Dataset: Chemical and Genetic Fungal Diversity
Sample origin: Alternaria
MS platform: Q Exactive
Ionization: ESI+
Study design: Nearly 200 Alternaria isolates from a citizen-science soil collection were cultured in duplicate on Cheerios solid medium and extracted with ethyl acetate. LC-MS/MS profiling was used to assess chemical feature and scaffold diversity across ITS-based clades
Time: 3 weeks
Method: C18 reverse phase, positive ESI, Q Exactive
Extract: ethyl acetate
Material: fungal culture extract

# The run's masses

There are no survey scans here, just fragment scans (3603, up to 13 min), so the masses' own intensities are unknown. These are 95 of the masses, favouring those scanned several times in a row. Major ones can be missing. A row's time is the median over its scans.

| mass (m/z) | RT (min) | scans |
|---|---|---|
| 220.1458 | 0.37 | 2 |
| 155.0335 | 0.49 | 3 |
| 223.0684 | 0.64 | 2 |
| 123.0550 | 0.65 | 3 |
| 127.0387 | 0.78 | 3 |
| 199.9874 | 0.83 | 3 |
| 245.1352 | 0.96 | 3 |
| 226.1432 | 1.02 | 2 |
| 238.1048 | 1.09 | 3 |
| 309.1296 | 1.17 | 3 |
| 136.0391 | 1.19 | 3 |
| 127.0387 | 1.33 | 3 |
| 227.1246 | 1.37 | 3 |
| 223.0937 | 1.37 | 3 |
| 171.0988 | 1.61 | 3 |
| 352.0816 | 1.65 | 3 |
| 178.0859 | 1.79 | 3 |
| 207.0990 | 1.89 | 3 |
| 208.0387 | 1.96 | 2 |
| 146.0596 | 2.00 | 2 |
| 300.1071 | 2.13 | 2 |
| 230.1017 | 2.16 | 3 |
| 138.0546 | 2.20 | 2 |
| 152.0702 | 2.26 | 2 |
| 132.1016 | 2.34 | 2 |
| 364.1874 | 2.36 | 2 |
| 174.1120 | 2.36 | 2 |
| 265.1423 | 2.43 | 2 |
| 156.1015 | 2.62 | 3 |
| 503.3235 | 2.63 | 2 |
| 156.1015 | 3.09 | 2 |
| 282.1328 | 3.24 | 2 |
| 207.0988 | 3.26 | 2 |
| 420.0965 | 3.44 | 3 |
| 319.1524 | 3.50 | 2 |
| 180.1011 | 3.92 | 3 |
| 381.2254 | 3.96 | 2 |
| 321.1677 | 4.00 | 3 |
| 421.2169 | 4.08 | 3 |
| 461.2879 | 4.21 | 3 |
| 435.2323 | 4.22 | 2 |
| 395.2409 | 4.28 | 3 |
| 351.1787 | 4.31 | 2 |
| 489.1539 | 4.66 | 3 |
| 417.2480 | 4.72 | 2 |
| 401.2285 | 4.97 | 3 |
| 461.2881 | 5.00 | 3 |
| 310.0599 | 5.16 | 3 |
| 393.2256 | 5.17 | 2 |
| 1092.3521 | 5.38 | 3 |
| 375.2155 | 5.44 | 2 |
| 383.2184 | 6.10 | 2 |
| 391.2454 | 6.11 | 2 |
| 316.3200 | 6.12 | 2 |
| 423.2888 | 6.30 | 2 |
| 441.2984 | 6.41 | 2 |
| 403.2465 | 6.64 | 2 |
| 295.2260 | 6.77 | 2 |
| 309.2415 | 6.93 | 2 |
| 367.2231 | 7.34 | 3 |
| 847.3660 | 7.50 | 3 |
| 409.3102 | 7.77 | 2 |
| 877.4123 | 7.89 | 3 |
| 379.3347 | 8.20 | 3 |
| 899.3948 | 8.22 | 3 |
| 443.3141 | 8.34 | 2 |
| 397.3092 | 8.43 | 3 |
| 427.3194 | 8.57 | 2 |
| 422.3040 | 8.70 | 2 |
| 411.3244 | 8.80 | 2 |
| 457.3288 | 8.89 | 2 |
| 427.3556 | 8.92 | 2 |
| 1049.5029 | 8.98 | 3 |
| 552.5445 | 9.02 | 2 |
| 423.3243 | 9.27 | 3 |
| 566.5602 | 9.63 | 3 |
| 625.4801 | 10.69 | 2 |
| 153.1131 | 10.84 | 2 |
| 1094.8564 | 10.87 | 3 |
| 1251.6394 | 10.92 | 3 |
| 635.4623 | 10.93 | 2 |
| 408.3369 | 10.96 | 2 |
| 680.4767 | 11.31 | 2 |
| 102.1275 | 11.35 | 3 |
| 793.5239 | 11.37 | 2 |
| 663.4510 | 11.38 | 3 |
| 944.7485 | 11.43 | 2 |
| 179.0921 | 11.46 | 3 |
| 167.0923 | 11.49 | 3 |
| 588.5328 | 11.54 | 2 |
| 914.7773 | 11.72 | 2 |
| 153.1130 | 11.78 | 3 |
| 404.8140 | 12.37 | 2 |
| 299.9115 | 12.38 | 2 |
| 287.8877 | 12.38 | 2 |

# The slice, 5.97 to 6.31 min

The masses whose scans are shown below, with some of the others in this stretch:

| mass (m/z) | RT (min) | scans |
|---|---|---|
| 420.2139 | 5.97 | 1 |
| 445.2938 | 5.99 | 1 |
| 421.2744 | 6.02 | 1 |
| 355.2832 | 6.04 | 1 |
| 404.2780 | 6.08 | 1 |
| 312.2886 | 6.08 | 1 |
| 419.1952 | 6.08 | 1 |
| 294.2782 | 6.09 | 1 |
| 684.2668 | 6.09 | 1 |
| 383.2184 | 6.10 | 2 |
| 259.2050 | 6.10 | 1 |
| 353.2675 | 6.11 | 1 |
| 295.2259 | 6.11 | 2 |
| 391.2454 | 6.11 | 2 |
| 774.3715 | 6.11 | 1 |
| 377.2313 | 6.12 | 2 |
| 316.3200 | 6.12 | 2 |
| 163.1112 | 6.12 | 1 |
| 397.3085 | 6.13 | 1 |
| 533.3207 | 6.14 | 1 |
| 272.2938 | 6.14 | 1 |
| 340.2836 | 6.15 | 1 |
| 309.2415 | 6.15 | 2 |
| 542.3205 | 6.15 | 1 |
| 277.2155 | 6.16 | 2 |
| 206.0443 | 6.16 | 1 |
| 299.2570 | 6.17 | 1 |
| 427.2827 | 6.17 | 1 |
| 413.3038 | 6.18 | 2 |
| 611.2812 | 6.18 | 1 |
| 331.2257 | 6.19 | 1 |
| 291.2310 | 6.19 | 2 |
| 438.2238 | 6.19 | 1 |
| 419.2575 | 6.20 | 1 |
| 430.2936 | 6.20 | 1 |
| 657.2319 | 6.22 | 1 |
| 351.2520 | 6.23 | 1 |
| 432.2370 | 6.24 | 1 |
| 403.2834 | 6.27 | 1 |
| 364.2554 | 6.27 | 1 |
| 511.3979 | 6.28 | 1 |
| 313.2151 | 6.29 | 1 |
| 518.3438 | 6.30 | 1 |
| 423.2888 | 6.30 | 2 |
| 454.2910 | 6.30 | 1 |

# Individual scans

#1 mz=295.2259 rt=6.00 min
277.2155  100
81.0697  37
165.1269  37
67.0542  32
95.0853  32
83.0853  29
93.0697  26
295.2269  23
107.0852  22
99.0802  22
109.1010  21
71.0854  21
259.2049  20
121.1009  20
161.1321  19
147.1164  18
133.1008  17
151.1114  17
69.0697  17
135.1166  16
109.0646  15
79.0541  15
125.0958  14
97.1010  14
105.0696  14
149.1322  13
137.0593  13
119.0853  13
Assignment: Composition C18H31O3+; not identified further.
Peaks: 67.0542: C5H7+; 69.0697: C5H9+; 71.0854: C5H11+; 79.0541: C6H7+; 81.0697: C6H9+; 83.0853: C6H11+; 93.0697: C7H9+; 95.0853: C7H11+; 97.1010: C7H13+; 99.0802: C6H11O+; 105.0696: C8H9+; 107.0852: C8H11+; 109.0646: C7H9O+; 109.1010: C8H13+; 119.0853: C9H11+; 125.0958: C8H13O+; 133.1008: C10H13+; 135.1166: C10H15+; 137.0593: C8H9O2+; 147.1164: C11H15+; 149.1322: C11H17+; 151.1114: C10H15O+; 161.1321: C12H17+; 165.1269: C11H17O+; 259.2049: C18H27O+ (2 H2O lost); 277.2155: C18H29O2+ (H2O lost); 295.2269: C18H31O3+ precursor

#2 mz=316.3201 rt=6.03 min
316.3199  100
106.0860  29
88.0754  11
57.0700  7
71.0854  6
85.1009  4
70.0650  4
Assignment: Composition C19H42NO2+; not identified further.
Peaks: 57.0700: C4H9+; 71.0854: C5H11+; 85.1009: C6H13+; 316.3199: C19H42NO2+ precursor

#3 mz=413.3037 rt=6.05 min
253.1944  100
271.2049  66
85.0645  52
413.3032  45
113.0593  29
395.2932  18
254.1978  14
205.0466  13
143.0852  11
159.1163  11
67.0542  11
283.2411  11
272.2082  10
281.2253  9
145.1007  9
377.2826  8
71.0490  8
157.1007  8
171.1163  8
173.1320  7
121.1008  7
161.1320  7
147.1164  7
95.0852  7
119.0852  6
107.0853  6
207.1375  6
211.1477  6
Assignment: Composition C27H41O3+; not identified further. Likely class: Steroids and steroid derivatives.
Peaks: 67.0542: C5H7+; 71.0490: C4H7O+; 85.0645: C5H9O+; 95.0852: C7H11+; 107.0853: C8H11+; 113.0593: C6H9O2+; 119.0852: C9H11+; 143.0852: C11H11+; 145.1007: C11H13+; 147.1164: C11H15+; 157.1007: C12H13+; 159.1163: C12H15+; 161.1320: C12H17+; 171.1163: C13H15+; 173.1320: C13H17+; 207.1375: C13H19O2+; 211.1477: C16H19+; 253.1944: C19H25+; 271.2049: C19H27O+; 281.2253: C21H29+; 283.2411: C21H31+; 377.2826: C27H37O+ (2 H2O lost); 395.2932: C27H39O2+ (H2O lost); 413.3032: C27H41O3+ precursor

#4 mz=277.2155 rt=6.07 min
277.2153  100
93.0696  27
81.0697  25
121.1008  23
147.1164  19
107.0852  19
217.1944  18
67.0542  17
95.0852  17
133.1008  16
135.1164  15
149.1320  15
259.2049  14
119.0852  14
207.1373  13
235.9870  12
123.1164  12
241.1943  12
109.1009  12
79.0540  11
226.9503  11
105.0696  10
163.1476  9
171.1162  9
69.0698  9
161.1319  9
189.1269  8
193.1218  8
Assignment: Composition C18H29O2+; not identified further.
Peaks: 67.0542: C5H7+; 69.0698: C5H9+; 79.0540: C6H7+; 81.0697: C6H9+; 93.0696: C7H9+; 95.0852: C7H11+; 105.0696: C8H9+; 107.0852: C8H11+; 109.1009: C8H13+; 119.0852: C9H11+; 123.1164: C9H15+; 133.1008: C10H13+; 135.1164: C10H15+; 147.1164: C11H15+; 149.1320: C11H17+; 161.1319: C12H17+; 163.1476: C12H19+; 189.1269: C13H17O+ (C5H12O lost); 193.1218: C12H17O2+ (C6H12 lost); 207.1373: C13H19O2+ (C5H10 lost); 217.1944: C16H25+ (C2H4O2 lost); 241.1943: C18H25+ (2 H2O lost); 259.2049: C18H27O+ (H2O lost); 277.2153: C18H29O2+ precursor

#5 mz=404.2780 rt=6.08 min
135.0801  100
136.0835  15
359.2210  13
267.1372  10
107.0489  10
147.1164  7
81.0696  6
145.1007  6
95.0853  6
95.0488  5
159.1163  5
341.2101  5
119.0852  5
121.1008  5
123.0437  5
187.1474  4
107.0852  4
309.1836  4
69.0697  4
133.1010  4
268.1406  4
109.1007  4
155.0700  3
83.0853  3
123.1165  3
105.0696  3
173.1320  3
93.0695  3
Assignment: C24H38NO4+; most likely C24H34O4 as [M+NH4]+. No structure assigned.
Peaks: 81.0696: C6H9+; 95.0488: C6H7O+; 95.0853: C7H11+; 107.0489: C7H7O+; 107.0852: C8H11+; 119.0852: C9H11+; 123.0437: C7H7O2+; 135.0801: C9H11O+; 145.1007: C11H13+; 147.1164: C11H15+; 159.1163: C12H15+; 187.1474: C14H19+; 341.2101: C22H29O3+; 359.2210: C22H31O4+ (C2H7N lost)

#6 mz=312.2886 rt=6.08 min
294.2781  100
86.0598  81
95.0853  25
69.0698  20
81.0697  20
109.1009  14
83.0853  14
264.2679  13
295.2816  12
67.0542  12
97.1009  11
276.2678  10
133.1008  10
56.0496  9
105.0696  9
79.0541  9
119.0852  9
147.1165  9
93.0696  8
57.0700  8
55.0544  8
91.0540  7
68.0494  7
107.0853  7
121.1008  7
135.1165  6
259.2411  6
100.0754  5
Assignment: Tentatively the lipid SPB 19:2;O2 (C19H37NO2, [M+H]+).
Peaks: 55.0544: C4H7+; 56.0496: C3H6N+; 57.0700: C4H9+; 67.0542: C5H7+; 68.0494: C4H6N+; 69.0698: C5H9+; 79.0541: C6H7+; 81.0697: C6H9+; 83.0853: C6H11+; 86.0598: C4H8NO+; 91.0540: C7H7+; 93.0696: C7H9+; 95.0853: C7H11+; 97.1009: C7H13+; 100.0754: C5H10NO+; 105.0696: C8H9+; 107.0853: C8H11+; 109.1009: C8H13+; 119.0852: C9H11+; 133.1008: C10H13+; 135.1165: C10H15+; 147.1165: C11H15+; 259.2411: C19H31+ (2 H2O + NH3 lost); 264.2679: C18H34N+ (CH4O2 lost); 276.2678: C19H34N+ (2 H2O lost); 294.2781: C19H36NO+ (H2O lost)

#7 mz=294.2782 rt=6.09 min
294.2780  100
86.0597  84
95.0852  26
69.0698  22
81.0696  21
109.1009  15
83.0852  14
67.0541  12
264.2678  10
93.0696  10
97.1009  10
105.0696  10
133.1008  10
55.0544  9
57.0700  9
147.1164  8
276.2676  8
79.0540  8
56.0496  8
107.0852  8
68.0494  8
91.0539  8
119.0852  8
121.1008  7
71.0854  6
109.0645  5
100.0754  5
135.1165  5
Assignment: Comes out with scan 6, and the two masses fit one molecule, C19H37NO2, as [M+H]+ there and [M+H-H2O]+ here. The ion is then C19H36NO+.
Peaks: 55.0544: C4H7+; 56.0496: C3H6N+; 57.0700: C4H9+; 67.0541: C5H7+; 68.0494: C4H6N+; 69.0698: C5H9+; 71.0854: C5H11+; 79.0540: C6H7+; 81.0696: C6H9+; 83.0852: C6H11+; 86.0597: C4H8NO+; 91.0539: C7H7+; 93.0696: C7H9+; 95.0852: C7H11+; 97.1009: C7H13+; 100.0754: C5H10NO+; 105.0696: C8H9+; 107.0852: C8H11+; 109.0645: C7H9O+; 109.1009: C8H13+; 119.0852: C9H11+; 133.1008: C10H13+; 135.1165: C10H15+; 147.1164: C11H15+; 264.2678: C18H34N+ (CH2O lost); 276.2676: C19H34N+ (H2O lost); 294.2780: C19H36NO+ precursor

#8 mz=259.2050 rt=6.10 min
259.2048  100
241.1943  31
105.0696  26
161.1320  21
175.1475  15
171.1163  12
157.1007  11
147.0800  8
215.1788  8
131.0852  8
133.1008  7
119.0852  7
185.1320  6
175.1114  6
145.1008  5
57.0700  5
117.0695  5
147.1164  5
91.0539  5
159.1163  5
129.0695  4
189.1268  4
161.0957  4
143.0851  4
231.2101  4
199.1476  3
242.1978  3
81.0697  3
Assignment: Composition C18H27O+; not identified further. Likely class: Fatty Acyls.
Peaks: 57.0700: C4H9+; 81.0697: C6H9+; 91.0539: C7H7+; 105.0696: C8H9+; 117.0695: C9H9+; 119.0852: C9H11+; 129.0695: C10H9+; 131.0852: C10H11+; 133.1008: C10H13+; 143.0851: C11H11+; 145.1008: C11H13+; 147.0800: C10H11O+; 147.1164: C11H15+; 157.1007: C12H13+; 159.1163: C12H15+; 161.0957: C11H13O+ (C7H14 lost); 161.1320: C12H17+ (C6H10O lost); 171.1163: C13H15+ (C5H12O lost); 175.1114: C12H15O+ (C6H12 lost); 175.1475: C13H19+ (C5H8O lost); 185.1320: C14H17+ (C4H10O lost); 189.1268: C13H17O+ (C5H10 lost); 199.1476: C15H19+ (C3H8O lost); 215.1788: C16H23+ (C2H4O lost); 231.2101: C17H27+ (CO lost); 241.1943: C18H25+ (H2O lost); 259.2048: C18H27O+ precursor

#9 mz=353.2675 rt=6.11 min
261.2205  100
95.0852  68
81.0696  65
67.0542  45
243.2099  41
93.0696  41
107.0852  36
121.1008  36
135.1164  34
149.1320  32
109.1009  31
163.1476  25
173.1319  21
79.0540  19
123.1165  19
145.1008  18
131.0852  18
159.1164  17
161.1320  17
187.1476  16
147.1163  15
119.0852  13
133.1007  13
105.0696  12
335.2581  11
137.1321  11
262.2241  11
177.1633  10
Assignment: Lipid MG 18:3 (C21H36O4, [M+H]+); chains and positions are not fixed.
Peaks: 67.0542: C5H7+; 79.0540: C6H7+; 81.0696: C6H9+; 93.0696: C7H9+; 95.0852: C7H11+; 105.0696: C8H9+; 107.0852: C8H11+; 109.1009: C8H13+; 119.0852: C9H11+; 123.1165: C9H15+; 131.0852: C10H11+; 133.1007: C10H13+; 135.1164: C10H15+; 137.1321: C10H17+; 145.1008: C11H13+; 147.1163: C11H15+; 149.1320: C11H17+; 159.1164: C12H15+; 161.1320: C12H17+; 163.1476: C12H19+; 173.1319: C13H17+; 177.1633: C13H21+; 187.1476: C14H19+; 243.2099: C18H27+; 261.2205: C18H29O+ (C3H8O3 lost); 335.2581: C21H35O3+ (H2O lost)

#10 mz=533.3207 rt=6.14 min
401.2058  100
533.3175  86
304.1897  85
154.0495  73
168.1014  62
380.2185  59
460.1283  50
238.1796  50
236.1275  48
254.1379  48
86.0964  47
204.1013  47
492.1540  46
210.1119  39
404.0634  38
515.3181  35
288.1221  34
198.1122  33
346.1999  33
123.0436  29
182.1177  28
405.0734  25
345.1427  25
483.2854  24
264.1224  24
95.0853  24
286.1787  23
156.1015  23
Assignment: Small ions: 156.1015 C8H14NO2+, 154.0495 C7H8NO3+, 123.0436 C7H7O2+, 95.0853 C7H11+, 86.0964 C5H12N+. Commonly read as 86.0964 (leucine or isoleucine immonium), though other structures fit. Ranked ion formulas (unconfirmed): C29H45N2O7+ 0.45.

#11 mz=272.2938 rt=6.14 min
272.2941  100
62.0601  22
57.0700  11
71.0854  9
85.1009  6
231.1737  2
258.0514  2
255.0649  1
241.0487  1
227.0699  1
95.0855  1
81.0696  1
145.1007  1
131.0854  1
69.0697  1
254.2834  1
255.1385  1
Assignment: C17H38NO+; most likely C17H37NO as [M+H]+. No structure assigned.
Peaks: 57.0700: C4H9+; 62.0601: C2H8NO+; 71.0854: C5H11+; 85.1009: C6H13+; 272.2941: C17H38NO+ precursor
Chance of each structure for C17H37NO [M+H]+: CCCCCCCCCCCCCC(C)NCCO (in silico), p=12%; 2-pentadecoxyethanamine, CCCCCCCCCCCCCCCOCCN, p=10%; other, p=78%

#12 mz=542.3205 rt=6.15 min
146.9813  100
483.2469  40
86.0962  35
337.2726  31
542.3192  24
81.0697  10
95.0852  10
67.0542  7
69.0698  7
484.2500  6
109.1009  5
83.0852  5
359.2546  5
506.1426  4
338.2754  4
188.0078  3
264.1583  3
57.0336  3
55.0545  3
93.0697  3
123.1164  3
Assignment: C26H50NNaO7P+; most likely C26H50NO7P as [M+Na]+. No structure assigned. Likely class: Glycerophospholipids.
Peaks: 67.0542: C5H7+; 69.0698: C5H9+; 81.0697: C6H9+; 83.0852: C6H11+; 86.0962: C5H12N+; 95.0852: C7H11+; 109.1009: C8H13+; 146.9813: C2H5NaO4P+; 337.2726: C21H37O3+; 359.2546: C21H36NaO3+; 483.2469: C23H41NaO7P+ (C3H9N lost); 542.3192: C26H50NNaO7P+ precursor

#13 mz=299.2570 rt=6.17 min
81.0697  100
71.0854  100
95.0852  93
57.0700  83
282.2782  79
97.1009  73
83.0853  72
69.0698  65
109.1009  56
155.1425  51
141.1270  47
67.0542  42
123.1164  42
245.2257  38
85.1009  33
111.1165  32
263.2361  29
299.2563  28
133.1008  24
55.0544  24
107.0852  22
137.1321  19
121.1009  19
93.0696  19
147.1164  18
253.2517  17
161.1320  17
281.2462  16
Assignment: Composition C18H35O3+; not identified further. Likely class: Fatty Acyls.
Peaks: 55.0544: C4H7+; 57.0700: C4H9+; 67.0542: C5H7+; 69.0698: C5H9+; 71.0854: C5H11+; 81.0697: C6H9+; 83.0853: C6H11+; 85.1009: C6H13+; 93.0696: C7H9+; 95.0852: C7H11+; 97.1009: C7H13+; 107.0852: C8H11+; 109.1009: C8H13+; 111.1165: C8H15+; 123.1164: C9H15+; 133.1008: C10H13+; 137.1321: C10H17+; 141.1270: C9H17O+; 147.1164: C11H15+; 155.1425: C10H19O+; 161.1320: C12H17+; 245.2257: C18H29+ (3 H2O lost); 253.2517: C17H33O+ (CH2O2 lost); 263.2361: C18H31O+ (2 H2O lost); 281.2462: C18H33O2+ (H2O lost); 299.2563: C18H35O3+ precursor

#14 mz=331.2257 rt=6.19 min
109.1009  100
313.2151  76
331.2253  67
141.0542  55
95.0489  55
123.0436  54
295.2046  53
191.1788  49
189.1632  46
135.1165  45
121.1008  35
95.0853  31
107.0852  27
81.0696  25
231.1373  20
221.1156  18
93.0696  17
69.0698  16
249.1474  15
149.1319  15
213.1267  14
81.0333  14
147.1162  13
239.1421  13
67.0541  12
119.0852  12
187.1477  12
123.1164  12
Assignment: Composition C21H31O3+; not identified further. Likely class: Prenol lipids.
Peaks: 67.0541: C5H7+; 69.0698: C5H9+; 81.0333: C5H5O+; 81.0696: C6H9+; 93.0696: C7H9+; 95.0489: C6H7O+; 95.0853: C7H11+; 107.0852: C8H11+; 109.1009: C8H13+; 119.0852: C9H11+; 123.0436: C7H7O2+; 123.1164: C9H15+; 135.1165: C10H15+; 141.0542: C7H9O3+; 147.1162: C11H15+; 149.1319: C11H17+; 187.1477: C14H19+; 189.1632: C14H21+; 191.1788: C14H23+; 213.1267: C15H17O+; 231.1373: C15H19O2+; 249.1474: C15H21O3+ (C6H10 lost); 295.2046: C21H27O+ (2 H2O lost); 313.2151: C21H29O2+ (H2O lost); 331.2253: C21H31O3+ precursor

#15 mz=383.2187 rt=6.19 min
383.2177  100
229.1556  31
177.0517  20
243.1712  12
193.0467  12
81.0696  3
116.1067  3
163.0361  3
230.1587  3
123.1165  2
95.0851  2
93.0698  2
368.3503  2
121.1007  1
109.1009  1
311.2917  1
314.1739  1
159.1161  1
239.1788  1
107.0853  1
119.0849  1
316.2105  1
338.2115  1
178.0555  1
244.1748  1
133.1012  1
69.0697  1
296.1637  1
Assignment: C22H32NaO4+; most likely C22H32O4 as [M+Na]+. No structure assigned.
Peaks: 81.0696: C6H9+; 93.0698: C7H9+; 95.0851: C7H11+; 107.0853: C8H11+; 109.1009: C8H13+; 119.0849: C9H11+; 123.1165: C9H15+; 159.1161: C12H15+; 163.0361: C7H8NaO3+; 177.0517: C8H10NaO3+; 193.0467: C8H10NaO4+; 229.1556: C14H22NaO+; 239.1788: C18H23+; 243.1712: C15H24NaO+; 383.2177: C22H32NaO4+ precursor
Chance of each structure for C22H32O4 [M+Na]+: Guignardone Y, COC1CC(O)C2=C(CC3C(C(C)=CCC=C(C)C)CCC3(C)O2)C1=O, p=6%; Tricycloalternarene 10b, COC1CCC2=C(CC3C(C(C)CCC=C(C)CO)=CCC3(C)O2)C1=O, p=4%; other, p=90%

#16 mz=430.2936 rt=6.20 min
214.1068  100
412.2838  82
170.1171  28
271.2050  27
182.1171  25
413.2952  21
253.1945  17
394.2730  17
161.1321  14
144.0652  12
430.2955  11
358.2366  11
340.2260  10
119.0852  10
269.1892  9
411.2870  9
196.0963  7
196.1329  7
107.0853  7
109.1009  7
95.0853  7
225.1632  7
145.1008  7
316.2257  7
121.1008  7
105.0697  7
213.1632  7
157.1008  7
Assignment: C26H39NO4, [M+H]+: CCC(C)c1c(O)c(C(=O)C2C3C(C)CC(C)CC3C=CC2C2(C)OC2C)c(O)n1C or an isomer (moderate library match).
Peaks: 95.0853: C7H11+; 105.0697: C8H9+; 107.0853: C8H11+; 109.1009: C8H13+; 119.0852: C9H11+; 145.1008: C11H13+; 161.1321: C12H17+; 170.1171: C9H16NO2+; 182.1171: C10H16NO2+; 196.0963: C10H14NO3+; 196.1329: C11H18NO2+; 213.1632: C16H21+; 214.1068: C10H16NO4+; 225.1632: C17H21+; 316.2257: C20H30NO2+; 340.2260: C22H30NO2+ (C4H10O2 lost); 358.2366: C22H32NO3+ (C4H8O lost); 394.2730: C26H36NO2+ (2 H2O lost); 412.2838: C26H38NO3+ (H2O lost); 430.2955: C26H40NO4+ precursor

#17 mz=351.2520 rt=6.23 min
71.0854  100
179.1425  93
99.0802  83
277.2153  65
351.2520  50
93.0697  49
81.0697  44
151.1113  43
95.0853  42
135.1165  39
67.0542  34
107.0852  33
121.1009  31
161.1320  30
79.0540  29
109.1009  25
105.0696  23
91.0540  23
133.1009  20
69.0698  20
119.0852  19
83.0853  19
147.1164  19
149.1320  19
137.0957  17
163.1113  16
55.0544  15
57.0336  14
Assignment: Composition C21H35O4+; not identified further.
Peaks: 55.0544: C4H7+; 57.0336: C3H5O+; 67.0542: C5H7+; 69.0698: C5H9+; 71.0854: C5H11+; 79.0540: C6H7+; 81.0697: C6H9+; 83.0853: C6H11+; 91.0540: C7H7+; 93.0697: C7H9+; 95.0853: C7H11+; 99.0802: C6H11O+; 105.0696: C8H9+; 107.0852: C8H11+; 109.1009: C8H13+; 119.0852: C9H11+; 133.1009: C10H13+; 135.1165: C10H15+; 137.0957: C9H13O+; 147.1164: C11H15+; 149.1320: C11H17+; 151.1113: C10H15O+; 161.1320: C12H17+; 163.1113: C11H15O+; 179.1425: C12H19O+; 277.2153: C18H29O2+ (C3H6O2 lost); 351.2520: C21H35O4+ precursor

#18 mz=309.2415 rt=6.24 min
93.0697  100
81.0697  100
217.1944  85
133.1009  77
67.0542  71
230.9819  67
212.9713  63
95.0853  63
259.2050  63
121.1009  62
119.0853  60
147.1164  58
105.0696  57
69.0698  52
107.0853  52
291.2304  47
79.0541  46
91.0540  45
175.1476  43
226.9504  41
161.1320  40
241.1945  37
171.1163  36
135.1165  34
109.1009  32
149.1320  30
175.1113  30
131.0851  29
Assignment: Composition C19H33O3+; not identified further.
Peaks: 67.0542: C5H7+; 69.0698: C5H9+; 79.0541: C6H7+; 81.0697: C6H9+; 91.0540: C7H7+; 93.0697: C7H9+; 95.0853: C7H11+; 105.0696: C8H9+; 107.0853: C8H11+; 109.1009: C8H13+; 119.0853: C9H11+; 131.0851: C10H11+; 133.1009: C10H13+; 135.1165: C10H15+; 147.1164: C11H15+; 149.1320: C11H17+; 161.1320: C12H17+; 175.1476: C13H19+; 217.1944: C16H25+ (C3H8O3 lost); 241.1945: C18H25+; 259.2050: C18H27O+; 291.2304: C19H31O2+ (H2O lost)

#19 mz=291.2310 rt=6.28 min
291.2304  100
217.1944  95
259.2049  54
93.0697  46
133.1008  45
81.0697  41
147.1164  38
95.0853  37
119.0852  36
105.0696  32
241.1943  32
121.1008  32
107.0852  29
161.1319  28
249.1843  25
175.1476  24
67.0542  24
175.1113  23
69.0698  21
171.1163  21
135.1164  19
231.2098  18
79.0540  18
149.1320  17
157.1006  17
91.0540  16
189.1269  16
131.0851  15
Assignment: Composition C19H31O2+; not identified further.
Peaks: 67.0542: C5H7+; 69.0698: C5H9+; 79.0540: C6H7+; 81.0697: C6H9+; 91.0540: C7H7+; 93.0697: C7H9+; 95.0853: C7H11+; 105.0696: C8H9+; 107.0852: C8H11+; 119.0852: C9H11+; 131.0851: C10H11+; 133.1008: C10H13+; 135.1164: C10H15+; 147.1164: C11H15+; 149.1320: C11H17+; 157.1006: C12H13+; 161.1319: C12H17+; 175.1113: C12H15O+; 175.1476: C13H19+; 189.1269: C13H17O+; 217.1944: C16H25+ (C3H6O2 lost); 231.2098: C17H27+ (C2H4O2 lost); 241.1943: C18H25+; 249.1843: C16H25O2+ (C3H6 lost); 259.2049: C18H27O+ (CH4O lost); 291.2304: C19H31O2+ precursor

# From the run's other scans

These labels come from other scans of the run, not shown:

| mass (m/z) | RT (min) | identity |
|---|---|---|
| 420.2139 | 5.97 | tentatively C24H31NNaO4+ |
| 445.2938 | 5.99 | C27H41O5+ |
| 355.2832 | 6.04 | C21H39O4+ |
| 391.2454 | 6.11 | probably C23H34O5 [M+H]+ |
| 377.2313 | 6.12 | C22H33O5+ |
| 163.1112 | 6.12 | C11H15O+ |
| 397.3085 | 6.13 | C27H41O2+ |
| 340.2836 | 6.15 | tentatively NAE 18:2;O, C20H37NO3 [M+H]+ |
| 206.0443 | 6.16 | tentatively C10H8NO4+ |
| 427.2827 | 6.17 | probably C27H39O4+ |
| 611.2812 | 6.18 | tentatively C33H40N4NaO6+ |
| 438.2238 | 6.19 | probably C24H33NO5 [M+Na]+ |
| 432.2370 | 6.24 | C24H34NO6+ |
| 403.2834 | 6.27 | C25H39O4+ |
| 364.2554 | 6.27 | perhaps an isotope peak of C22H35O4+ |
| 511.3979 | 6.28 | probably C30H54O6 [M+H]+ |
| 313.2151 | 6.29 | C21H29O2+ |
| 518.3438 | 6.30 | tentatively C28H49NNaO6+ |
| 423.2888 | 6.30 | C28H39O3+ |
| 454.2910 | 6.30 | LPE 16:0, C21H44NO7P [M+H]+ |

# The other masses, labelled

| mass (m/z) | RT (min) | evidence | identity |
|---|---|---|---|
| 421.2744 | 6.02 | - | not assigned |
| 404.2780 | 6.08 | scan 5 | probably C24H34O4 [M+NH4]+ |
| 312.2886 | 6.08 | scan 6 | tentatively SPB 19:2;O2, C19H37NO2 [M+H]+ |
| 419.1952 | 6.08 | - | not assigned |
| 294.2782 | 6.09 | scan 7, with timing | probably [M+H-H2O]+ of the molecule that gives 312.2886 (tentatively SPB 19:2;O2) |
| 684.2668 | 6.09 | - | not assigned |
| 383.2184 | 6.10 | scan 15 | probably C22H32O4 [M+Na]+ |
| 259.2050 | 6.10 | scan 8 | C18H27O+ |
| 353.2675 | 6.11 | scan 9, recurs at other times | MG 18:3, C21H36O4 [M+H]+ (perhaps background, or a peak's tail) |
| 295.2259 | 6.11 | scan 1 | C18H31O3+ |
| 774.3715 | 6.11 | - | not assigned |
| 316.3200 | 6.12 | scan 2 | C19H42NO2+ |
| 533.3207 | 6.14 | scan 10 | not assigned |
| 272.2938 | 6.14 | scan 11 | probably C17H37NO [M+H]+ |
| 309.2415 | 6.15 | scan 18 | C19H33O3+ |
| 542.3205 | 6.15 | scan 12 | probably C26H50NO7P [M+Na]+ |
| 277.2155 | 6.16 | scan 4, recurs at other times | C18H29O2+ (perhaps background, or a peak's tail) |
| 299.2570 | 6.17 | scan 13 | C18H35O3+ |
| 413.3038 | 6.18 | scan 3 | C27H41O3+ |
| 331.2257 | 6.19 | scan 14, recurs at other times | C21H31O3+ (perhaps background, or a peak's tail) |
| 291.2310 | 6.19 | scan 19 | C19H31O2+ |
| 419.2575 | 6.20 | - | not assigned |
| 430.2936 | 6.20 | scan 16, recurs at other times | tentatively CCC(C)c1c(O)c(C(=O)C2C3C(C)CC(C)CC3C=CC2C2(C)OC2C)c(O)n1C or an isomer, C26H39NO4 [M+H]+ (perhaps background, or a peak's tail) |
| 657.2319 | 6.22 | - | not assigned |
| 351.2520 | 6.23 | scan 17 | C21H35O4+ |

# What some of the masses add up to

- At 6.08 min, 2 masses probably come from one molecule, tentatively SPB 19:2;O2 (C19H37NO2): 312.2886 [M+H]+ and 294.2782 [M+H-H2O]+.